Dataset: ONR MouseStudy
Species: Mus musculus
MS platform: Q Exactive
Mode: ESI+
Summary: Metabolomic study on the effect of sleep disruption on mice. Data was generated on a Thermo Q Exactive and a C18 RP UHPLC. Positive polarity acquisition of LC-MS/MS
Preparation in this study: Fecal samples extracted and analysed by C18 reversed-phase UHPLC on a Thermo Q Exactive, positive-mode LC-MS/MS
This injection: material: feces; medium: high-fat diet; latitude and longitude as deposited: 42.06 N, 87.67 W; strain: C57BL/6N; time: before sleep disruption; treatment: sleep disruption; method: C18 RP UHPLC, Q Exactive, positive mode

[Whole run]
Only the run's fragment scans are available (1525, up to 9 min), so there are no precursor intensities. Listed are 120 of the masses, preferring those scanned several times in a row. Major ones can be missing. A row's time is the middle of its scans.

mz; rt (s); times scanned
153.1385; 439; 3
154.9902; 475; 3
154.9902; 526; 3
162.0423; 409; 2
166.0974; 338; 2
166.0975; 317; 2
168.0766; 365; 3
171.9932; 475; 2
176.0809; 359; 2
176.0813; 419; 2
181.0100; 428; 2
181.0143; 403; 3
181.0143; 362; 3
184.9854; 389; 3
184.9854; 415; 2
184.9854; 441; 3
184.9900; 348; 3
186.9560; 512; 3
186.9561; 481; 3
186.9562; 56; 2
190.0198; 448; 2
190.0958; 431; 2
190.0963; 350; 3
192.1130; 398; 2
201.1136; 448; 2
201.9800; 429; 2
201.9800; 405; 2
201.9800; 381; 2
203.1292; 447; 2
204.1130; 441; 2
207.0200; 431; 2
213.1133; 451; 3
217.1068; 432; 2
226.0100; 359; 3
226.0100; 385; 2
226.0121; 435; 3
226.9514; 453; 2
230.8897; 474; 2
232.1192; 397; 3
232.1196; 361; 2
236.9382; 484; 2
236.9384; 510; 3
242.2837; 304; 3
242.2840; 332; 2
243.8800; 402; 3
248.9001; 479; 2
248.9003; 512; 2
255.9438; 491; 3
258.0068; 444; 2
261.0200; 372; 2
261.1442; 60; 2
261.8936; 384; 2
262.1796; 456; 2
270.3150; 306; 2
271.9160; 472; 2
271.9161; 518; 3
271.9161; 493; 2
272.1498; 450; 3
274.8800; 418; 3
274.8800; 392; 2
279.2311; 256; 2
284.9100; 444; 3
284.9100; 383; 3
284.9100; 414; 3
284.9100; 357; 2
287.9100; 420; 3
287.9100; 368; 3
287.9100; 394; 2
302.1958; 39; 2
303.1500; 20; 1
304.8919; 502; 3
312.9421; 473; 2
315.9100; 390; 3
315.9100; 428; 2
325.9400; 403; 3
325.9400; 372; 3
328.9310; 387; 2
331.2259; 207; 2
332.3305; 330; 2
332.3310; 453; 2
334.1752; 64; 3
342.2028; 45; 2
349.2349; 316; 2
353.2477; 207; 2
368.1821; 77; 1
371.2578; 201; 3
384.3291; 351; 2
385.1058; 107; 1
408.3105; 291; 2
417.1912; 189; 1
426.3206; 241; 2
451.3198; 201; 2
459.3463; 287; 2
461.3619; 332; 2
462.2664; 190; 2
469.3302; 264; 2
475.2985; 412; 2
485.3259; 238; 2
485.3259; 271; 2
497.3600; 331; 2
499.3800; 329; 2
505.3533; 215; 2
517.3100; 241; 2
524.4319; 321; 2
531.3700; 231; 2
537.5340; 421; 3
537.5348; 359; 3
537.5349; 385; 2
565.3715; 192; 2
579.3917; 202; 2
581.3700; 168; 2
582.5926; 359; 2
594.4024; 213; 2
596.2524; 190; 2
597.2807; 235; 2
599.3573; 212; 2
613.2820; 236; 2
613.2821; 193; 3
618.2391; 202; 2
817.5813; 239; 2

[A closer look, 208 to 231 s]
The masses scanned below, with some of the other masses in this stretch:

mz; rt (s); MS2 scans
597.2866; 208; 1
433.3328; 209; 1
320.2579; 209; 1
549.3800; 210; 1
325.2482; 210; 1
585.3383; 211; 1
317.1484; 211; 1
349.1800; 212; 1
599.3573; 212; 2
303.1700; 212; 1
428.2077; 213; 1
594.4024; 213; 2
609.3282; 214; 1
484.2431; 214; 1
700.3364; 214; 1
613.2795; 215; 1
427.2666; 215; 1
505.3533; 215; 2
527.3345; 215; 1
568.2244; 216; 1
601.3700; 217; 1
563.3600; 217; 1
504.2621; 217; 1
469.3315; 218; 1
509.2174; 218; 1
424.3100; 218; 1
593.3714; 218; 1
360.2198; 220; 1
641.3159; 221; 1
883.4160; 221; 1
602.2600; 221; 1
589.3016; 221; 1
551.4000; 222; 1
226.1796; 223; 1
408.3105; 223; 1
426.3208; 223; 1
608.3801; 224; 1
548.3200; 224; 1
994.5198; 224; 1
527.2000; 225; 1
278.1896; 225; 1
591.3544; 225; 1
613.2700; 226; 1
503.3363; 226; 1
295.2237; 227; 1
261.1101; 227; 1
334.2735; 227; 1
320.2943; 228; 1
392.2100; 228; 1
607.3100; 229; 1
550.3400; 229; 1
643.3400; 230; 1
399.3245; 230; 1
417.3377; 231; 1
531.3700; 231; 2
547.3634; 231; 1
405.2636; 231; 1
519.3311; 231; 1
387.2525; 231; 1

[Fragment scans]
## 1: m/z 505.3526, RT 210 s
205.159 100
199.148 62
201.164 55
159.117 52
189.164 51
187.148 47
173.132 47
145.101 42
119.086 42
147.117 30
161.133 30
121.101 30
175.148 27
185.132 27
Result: Ion C30H49O6+, likely [M+H]+ of C30H48O6; structure open.
Peak assignments: m/z 205.159 C14H21O+; m/z 201.164 C15H21+; m/z 199.148 C15H19+; m/z 189.164 C14H21+; m/z 187.148 C14H19+; m/z 185.132 C14H17+; m/z 175.148 C13H19+; m/z 173.132 C13H17+; m/z 161.133 C12H17+; m/z 159.117 C12H15+; m/z 147.117 C11H15+; m/z 145.101 C11H13+; m/z 121.101 C9H13+; m/z 119.086 C9H11+

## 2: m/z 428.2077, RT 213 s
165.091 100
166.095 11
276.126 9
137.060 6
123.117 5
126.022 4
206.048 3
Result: The ion is C21H34NO6S+.
Peak assignments: m/z 276.126 C12H22NO4S+; m/z 165.091 C10H13O2+; m/z 137.060 C8H9O2+; m/z 123.117 C9H15+

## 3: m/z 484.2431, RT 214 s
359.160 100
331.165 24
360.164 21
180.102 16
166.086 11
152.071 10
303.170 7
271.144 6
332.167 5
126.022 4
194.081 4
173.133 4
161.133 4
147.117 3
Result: Ion C26H34N3O6+, likely [M+H]+ of C26H33N3O6; structure open. Class: Tetrapyrroles and derivatives.
Peak assignments: m/z 359.160 C19H23N2O5+; m/z 331.165 C18H23N2O4+; m/z 303.170 C17H23N2O3+; m/z 271.144 C16H19N2O2+; m/z 194.081 C10H12NO3+; m/z 180.102 C10H14NO2+; m/z 173.133 C13H17+; m/z 166.086 C9H12NO2+; m/z 152.071 C8H10NO2+

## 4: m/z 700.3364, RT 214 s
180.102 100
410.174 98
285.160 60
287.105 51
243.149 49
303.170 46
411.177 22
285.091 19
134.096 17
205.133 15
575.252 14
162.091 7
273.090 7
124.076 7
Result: Ion C35H50N5O8S+, likely [M+H]+ of C35H49N5O8S; structure open. Class: Tetrapyrroles and derivatives.
Possible structures for C35H49N5O8S [M+H]+ (probability): CCC1=C(C)C(Cc2[nH]c(Cc3[nH]c(CC4NC(=O)C(C)=C4CC)c(C)c3CCC(=O)O)c(CCC(=O)NCCS(=O)(=O)O)c2C)NC1=O (in silico): 0.06; CCC1=C(C)C(Cc2[nH]c(Cc3[nH]c(CC4NC(=O)C(C)=C4CC)c(C)c3CCC(=O)NCCS(=O)(=O)O)c(CCC(=O)O)c2C)NC1=O (in silico): 0.05; other: 0.89
Peak assignments: m/z 575.252 C28H39N4O7S+; m/z 303.170 C17H23N2O3+; m/z 243.149 C15H19N2O+; m/z 205.133 C12H17N2O+; m/z 180.102 C10H14NO2+; m/z 162.091 C10H12NO+; m/z 134.096 C9H12N+; m/z 124.076 C7H10NO+

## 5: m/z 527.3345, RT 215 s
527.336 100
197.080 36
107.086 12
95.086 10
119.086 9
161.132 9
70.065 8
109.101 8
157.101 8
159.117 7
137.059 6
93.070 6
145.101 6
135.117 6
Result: Elutes with scan 1, and together they fit one molecule, C30H48O6, as [M+H]+ there and [M+Na]+ here. From this scan alone: Small ions: 161.132 C12H17+, 159.117 C12H15+, 157.101 C12H13+, 145.101 C11H13+, 135.117 C10H15+, 119.086 C9H11+, 109.101 C8H13+, 107.086 C8H11+, 95.086 C7H11+, 93.070 C7H9+, 70.065 C4H8N+. No formula scored well. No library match.

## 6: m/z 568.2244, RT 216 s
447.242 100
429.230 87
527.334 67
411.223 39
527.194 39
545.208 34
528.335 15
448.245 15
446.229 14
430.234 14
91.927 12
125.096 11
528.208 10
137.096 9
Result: No formula scored well. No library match.

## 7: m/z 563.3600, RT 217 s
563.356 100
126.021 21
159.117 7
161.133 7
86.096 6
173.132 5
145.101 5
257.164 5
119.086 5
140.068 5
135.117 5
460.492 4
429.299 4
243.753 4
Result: Small ions: 173.132 C13H17+, 161.133 C12H17+, 159.117 C12H15+, 145.101 C11H13+, 135.117 C10H15+, 119.086 C9H11+, 86.096 C5H12N+. No formula scored well. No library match.

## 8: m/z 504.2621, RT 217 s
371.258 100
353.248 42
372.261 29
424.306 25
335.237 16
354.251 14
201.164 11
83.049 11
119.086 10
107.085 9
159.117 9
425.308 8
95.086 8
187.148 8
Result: The ion is C24H42NO8S+. A better scan would help confirm this.

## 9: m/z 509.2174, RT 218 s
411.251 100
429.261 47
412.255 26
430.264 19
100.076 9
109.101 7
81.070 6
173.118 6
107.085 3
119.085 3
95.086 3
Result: Ion C24H38NaO8S+, likely [M+Na]+ of C24H38O8S; structure open. Class: Steroids and steroid derivatives.
Possible structures for C24H38O8S [M+Na]+ (probability): CC(CCC(=O)O)C1CCC2C3C(O)CC4CC(OS(=O)(=O)O)CCC4(C)C3CC(=O)C12C (in silico): 0.13; CC(CCC(=O)O)C1CCC2C3C(OS(=O)(=O)O)CC4CC(=O)CCC4(C)C3CC(O)C12C: 0.13; CC(CCC(=O)O)C1CCC2C3C(=O)CC4CC(O)CCC4(C)C3CC(OS(=O)(=O)O)C12C (in silico): 0.03; other: 0.71
Peak assignments: m/z 429.261 C24H38NaO5+ (SO3 lost); m/z 411.251 C24H36NaO4+ (H2O4S lost); m/z 173.118 C9H17O3+; m/z 109.101 C8H13+; m/z 81.070 C6H9+

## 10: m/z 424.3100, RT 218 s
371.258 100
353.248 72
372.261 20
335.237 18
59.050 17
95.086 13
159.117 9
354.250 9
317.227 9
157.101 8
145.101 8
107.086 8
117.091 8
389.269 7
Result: Small ions: 159.117 C12H15+, 157.101 C12H13+, 145.101 C11H13+, 107.086 C8H11+, 95.086 C7H11+, 59.050 C3H7O+. No formula scored well. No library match.

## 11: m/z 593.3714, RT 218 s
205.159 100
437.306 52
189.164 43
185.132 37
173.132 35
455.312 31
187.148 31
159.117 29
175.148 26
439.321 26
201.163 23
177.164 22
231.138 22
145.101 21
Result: Small ions: 173.132 C13H17+, 159.117 C12H15+, 145.101 C11H13+. No formula scored well. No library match.

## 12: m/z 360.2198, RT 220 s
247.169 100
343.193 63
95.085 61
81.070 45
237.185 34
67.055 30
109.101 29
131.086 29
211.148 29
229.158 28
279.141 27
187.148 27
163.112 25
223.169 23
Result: Best ion formula, uncertain: C18H34NO4S+.
Peak assignments: m/z 343.193 C18H31O4S+ (NH3 lost); m/z 279.141 C16H23O2S+; m/z 247.169 C16H23O2+; m/z 237.185 C15H25O2+; m/z 229.158 C16H21O+; m/z 223.169 C14H23O2+; m/z 211.148 C16H19+; m/z 187.148 C14H19+; m/z 163.112 C11H15O+; m/z 131.086 C10H11+; m/z 109.101 C8H13+; m/z 95.085 C7H11+; m/z 81.070 C6H9+; m/z 67.055 C5H7+

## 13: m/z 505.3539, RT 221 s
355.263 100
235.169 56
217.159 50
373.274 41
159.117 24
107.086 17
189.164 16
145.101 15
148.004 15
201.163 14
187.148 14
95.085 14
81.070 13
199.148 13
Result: The ion is C30H49O6+.
Peak assignments: m/z 373.274 C24H37O3+; m/z 355.263 C24H35O2+; m/z 235.169 C15H23O2+; m/z 217.159 C15H21O+; m/z 201.163 C15H21+; m/z 199.148 C15H19+; m/z 189.164 C14H21+; m/z 187.148 C14H19+; m/z 159.117 C12H15+; m/z 145.101 C11H13+; m/z 107.086 C8H11+; m/z 95.085 C7H11+; m/z 81.070 C6H9+

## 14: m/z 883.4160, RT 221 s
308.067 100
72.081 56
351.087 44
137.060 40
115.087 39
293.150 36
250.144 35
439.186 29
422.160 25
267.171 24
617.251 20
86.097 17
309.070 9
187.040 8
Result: Small ions: 115.087 C5H11N2O+, 86.097 C5H12N+, 72.081 C4H10N+. No formula scored well. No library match.

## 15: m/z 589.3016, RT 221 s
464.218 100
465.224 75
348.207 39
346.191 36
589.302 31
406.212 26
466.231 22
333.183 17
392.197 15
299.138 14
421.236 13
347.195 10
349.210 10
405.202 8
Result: Ion C33H41N4O6+, likely [M+H]+ of C33H40N4O6; structure open. Class: Tetrapyrroles and derivatives.
Possible structures for C33H40N4O6 [M+H]+ (probability): CC=C1C(=CC2=NC(=Cc3[nH]c(CC4NC(=O)C(CC)=C4C)c(C)c3CCC(=O)O)C(CCC(=O)O)=C2C)NC(=O)C1C (in silico): 0.10; other: 0.90
Peak assignments: m/z 589.302 precursor; m/z 466.231 C26H32N3O5+; m/z 465.224 C26H31N3O5+•; m/z 464.218 C26H30N3O5+; m/z 406.212 C24H28N3O3+; m/z 405.202 C21H29N2O6+; m/z 392.197 C23H26N3O3+; m/z 348.207 C22H26N3O+; m/z 346.191 C22H24N3O+; m/z 299.138 C17H19N2O3+

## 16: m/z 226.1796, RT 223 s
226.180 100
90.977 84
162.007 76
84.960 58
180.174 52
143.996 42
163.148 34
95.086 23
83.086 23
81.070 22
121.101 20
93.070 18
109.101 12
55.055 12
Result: Best ion formula, uncertain: C13H24NO2+.

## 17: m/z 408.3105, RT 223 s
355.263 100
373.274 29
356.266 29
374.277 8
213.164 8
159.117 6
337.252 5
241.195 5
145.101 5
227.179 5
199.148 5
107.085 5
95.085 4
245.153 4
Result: [M+NH4]+ of C24H38O4; a weak lead is 7alpha-hydroxy-3-oxo-5beta-cholan-24-oate, CC(CCC(=O)O)C1CCC2C3C(O)CC4CC(=O)CCC4(C)C3CCC12C or something close to it. Class: Steroids and steroid derivatives.
Peak assignments: m/z 373.274 C24H37O3+ (H2O + NH3 lost); m/z 355.263 C24H35O2+ (2 H2O + NH3 lost); m/z 337.252 C24H33O+; m/z 213.164 C16H21+; m/z 199.148 C15H19+; m/z 159.117 C12H15+; m/z 145.101 C11H13+; m/z 107.085 C8H11+; m/z 95.085 C7H11+

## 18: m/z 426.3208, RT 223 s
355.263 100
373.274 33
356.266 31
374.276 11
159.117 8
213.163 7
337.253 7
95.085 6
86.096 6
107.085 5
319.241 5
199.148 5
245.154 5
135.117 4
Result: The ion is C24H44NO5+. Class: Steroids and steroid derivatives.
Peak assignments: m/z 373.274 C24H37O3+ (2 H2O + NH3 lost); m/z 355.263 C24H35O2+; m/z 337.253 C24H33O+; m/z 213.163 C16H21+; m/z 199.148 C15H19+; m/z 159.117 C12H15+; m/z 135.117 C10H15+; m/z 107.085 C8H11+; m/z 95.085 C7H11+

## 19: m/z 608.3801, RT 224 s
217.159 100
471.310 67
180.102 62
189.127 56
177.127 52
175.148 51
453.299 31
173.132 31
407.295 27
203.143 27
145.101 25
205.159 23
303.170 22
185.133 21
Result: Small ions: 173.132 C13H17+, 145.101 C11H13+. No formula scored well. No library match.

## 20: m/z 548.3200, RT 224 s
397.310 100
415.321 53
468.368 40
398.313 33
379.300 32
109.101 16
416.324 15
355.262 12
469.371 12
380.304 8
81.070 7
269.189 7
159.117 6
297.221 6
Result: Best ion formula, uncertain: C27H50NO8S+.

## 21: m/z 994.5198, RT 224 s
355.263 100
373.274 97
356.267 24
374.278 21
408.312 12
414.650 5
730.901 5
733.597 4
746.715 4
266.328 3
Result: The ion is C48H84NO16S2+. Another ion of the same compound would help confirm this.
Peak assignments: m/z 373.274 C24H37O3+; m/z 355.263 C24H35O2+

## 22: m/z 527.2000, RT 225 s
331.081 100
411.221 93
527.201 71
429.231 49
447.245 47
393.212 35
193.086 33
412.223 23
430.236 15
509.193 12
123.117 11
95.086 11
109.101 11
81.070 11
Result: Neutral losses: H2O to 509.193, SO3 to 447.245. Small ions: 123.117 C9H15+, 109.101 C8H13+, 95.086 C7H11+, 81.070 C6H9+. No formula scored well. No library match.

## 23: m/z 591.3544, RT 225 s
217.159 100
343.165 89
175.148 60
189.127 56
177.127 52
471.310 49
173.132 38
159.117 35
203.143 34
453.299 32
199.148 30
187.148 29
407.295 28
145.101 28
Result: Small ions: 173.132 C13H17+, 159.117 C12H15+, 145.101 C11H13+. No formula scored well. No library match.

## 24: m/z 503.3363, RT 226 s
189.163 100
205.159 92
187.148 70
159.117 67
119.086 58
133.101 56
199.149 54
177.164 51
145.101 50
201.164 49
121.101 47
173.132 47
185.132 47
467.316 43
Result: Ion C30H47O6+, likely [M+H]+ of C30H46O6; structure open. A better scan would help confirm this.
Peak assignments: m/z 467.316 C30H43O4+ (2 H2O lost); m/z 205.159 C14H21O+; m/z 201.164 C15H21+; m/z 199.149 C15H19+; m/z 189.163 C14H21+; m/z 187.148 C14H19+; m/z 185.132 C14H17+; m/z 177.164 C13H21+; m/z 173.132 C13H17+; m/z 159.117 C12H15+; m/z 145.101 C11H13+; m/z 133.101 C10H13+; m/z 121.101 C9H13+; m/z 119.086 C9H11+

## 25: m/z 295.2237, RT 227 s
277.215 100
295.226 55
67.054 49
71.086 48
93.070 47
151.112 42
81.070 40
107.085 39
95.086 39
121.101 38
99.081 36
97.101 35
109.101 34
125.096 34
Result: Neutral losses: H2O to 277.215. Small ions: 97.101 C7H13+, 95.086 C7H11+, 93.070 C7H9+, 81.070 C6H9+, 71.086 C5H11+, 67.054 C5H7+. Tentative formulas, best first: C16H32NaO3+ 0.20. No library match.

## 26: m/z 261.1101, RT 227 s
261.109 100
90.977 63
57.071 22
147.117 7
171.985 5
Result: The ion is C13H18NaO4+. Another ion of the same compound would help confirm this.

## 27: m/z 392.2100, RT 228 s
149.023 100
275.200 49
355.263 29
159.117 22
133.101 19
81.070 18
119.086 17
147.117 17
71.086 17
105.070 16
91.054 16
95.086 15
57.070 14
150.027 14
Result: Best ion formula, uncertain: C18H34NO6S+.
Peak assignments: m/z 159.117 C12H15+; m/z 149.023 C8H5O3+; m/z 147.117 C11H15+; m/z 133.101 C10H13+; m/z 119.086 C9H11+; m/z 105.070 C8H9+; m/z 95.086 C7H11+; m/z 91.054 C7H7+; m/z 81.070 C6H9+; m/z 71.086 C5H11+; m/z 57.070 C4H9+

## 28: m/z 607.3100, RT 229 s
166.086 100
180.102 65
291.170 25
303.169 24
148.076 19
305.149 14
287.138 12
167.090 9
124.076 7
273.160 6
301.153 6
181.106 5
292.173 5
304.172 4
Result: The ion is C33H43N4O7+. Class: Tetrapyrroles and derivatives.
Peak assignments: m/z 305.149 C16H21N2O4+; m/z 303.169 C17H23N2O3+; m/z 301.153 C17H21N2O3+; m/z 291.170 C16H23N2O3+; m/z 287.138 C16H19N2O3+; m/z 273.160 C16H21N2O2+; m/z 180.102 C10H14NO2+; m/z 166.086 C9H12NO2+; m/z 148.076 C9H10NO+; m/z 124.076 C7H10NO+

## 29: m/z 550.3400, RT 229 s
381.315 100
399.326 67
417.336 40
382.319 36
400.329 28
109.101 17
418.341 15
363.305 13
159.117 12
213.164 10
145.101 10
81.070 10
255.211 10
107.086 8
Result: Ion C27H52NO8S+, likely [M+NH4]+ of C27H48O8S; structure open.

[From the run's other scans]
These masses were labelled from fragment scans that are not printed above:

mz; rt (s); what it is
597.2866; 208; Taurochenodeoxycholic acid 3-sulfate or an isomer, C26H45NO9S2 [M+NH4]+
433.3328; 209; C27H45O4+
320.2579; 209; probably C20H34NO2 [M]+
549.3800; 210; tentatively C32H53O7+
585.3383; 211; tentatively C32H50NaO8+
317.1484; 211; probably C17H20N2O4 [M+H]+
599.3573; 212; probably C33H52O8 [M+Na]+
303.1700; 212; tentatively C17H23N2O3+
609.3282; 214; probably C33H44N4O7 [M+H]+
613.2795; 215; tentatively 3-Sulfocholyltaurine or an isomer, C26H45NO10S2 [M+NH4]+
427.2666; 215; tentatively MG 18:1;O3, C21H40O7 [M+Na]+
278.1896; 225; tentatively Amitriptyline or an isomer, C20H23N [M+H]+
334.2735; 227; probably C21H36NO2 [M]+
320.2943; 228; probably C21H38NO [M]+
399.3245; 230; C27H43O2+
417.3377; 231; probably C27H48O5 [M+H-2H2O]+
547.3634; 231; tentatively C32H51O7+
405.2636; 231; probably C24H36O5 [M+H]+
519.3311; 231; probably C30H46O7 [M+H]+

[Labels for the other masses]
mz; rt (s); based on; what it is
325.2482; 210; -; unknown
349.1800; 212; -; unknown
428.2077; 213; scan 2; C21H34NO6S+
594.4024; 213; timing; probably [M+NH4]+ of the molecule that gives 599.3573 (C33H52O8)
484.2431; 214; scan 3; probably C26H33N3O6 [M+H]+
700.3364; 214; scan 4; probably C35H49N5O8S [M+H]+
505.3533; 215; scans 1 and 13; probably C30H48O6 [M+H]+
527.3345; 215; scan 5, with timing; probably [M+Na]+ of the molecule that gives 505.3533 (C30H48O6)
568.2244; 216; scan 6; unknown
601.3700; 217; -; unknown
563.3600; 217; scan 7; unknown
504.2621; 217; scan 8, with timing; probably [M+NH4]+ of the molecule that gives 509.2174 (C24H38O8S)
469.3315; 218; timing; probably [M+H-2H2O]+ of the molecule that gives 505.3533 (C30H48O6)
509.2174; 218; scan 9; probably C24H38O8S [M+Na]+
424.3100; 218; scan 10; unknown
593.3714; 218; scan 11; unknown
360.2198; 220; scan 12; tentatively C18H34NO4S+
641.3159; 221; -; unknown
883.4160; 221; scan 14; unknown
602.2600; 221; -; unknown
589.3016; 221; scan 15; probably C33H40N4O6 [M+H]+
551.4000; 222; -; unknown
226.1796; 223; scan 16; tentatively C13H24NO2+
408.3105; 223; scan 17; tentatively 7alpha-hydroxy-3-oxo-5beta-cholan-24-oate or an isomer, C24H38O4 [M+NH4]+
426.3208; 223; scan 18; C24H44NO5+
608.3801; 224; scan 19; unknown
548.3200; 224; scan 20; tentatively C27H50NO8S+
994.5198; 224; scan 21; probably C48H84NO16S2+
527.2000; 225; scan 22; unknown
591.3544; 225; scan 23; unknown
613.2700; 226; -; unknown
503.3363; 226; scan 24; probably C30H46O6 [M+H]+
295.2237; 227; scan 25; unknown
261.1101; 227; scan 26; probably C13H18NaO4+
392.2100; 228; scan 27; tentatively C18H34NO6S+
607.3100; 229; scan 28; C33H43N4O7+
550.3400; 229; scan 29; probably C27H48O8S [M+NH4]+
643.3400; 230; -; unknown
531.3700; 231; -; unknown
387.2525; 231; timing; probably [M+H-H2O]+ of the molecule that gives 405.2636 (C24H36O5)

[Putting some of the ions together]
- At 212 s, 2 masses probably come from one molecule, C33H52O8: 599.3573 [M+Na]+ and 594.4024 [M+NH4]+.
- At 215 s, 3 masses probably come from one molecule, C30H48O6: 505.3533 [M+H]+, 527.3345 [M+Na]+ and 469.3315 [M+H-2H2O]+.
- At 218 s, 2 masses probably come from one molecule, C24H38O8S: 509.2174 [M+Na]+ and 504.2621 [M+NH4]+.
- At 231 s, 2 masses probably come from one molecule, C24H36O5: 405.2636 [M+H]+ and 387.2525 [M+H-H2O]+.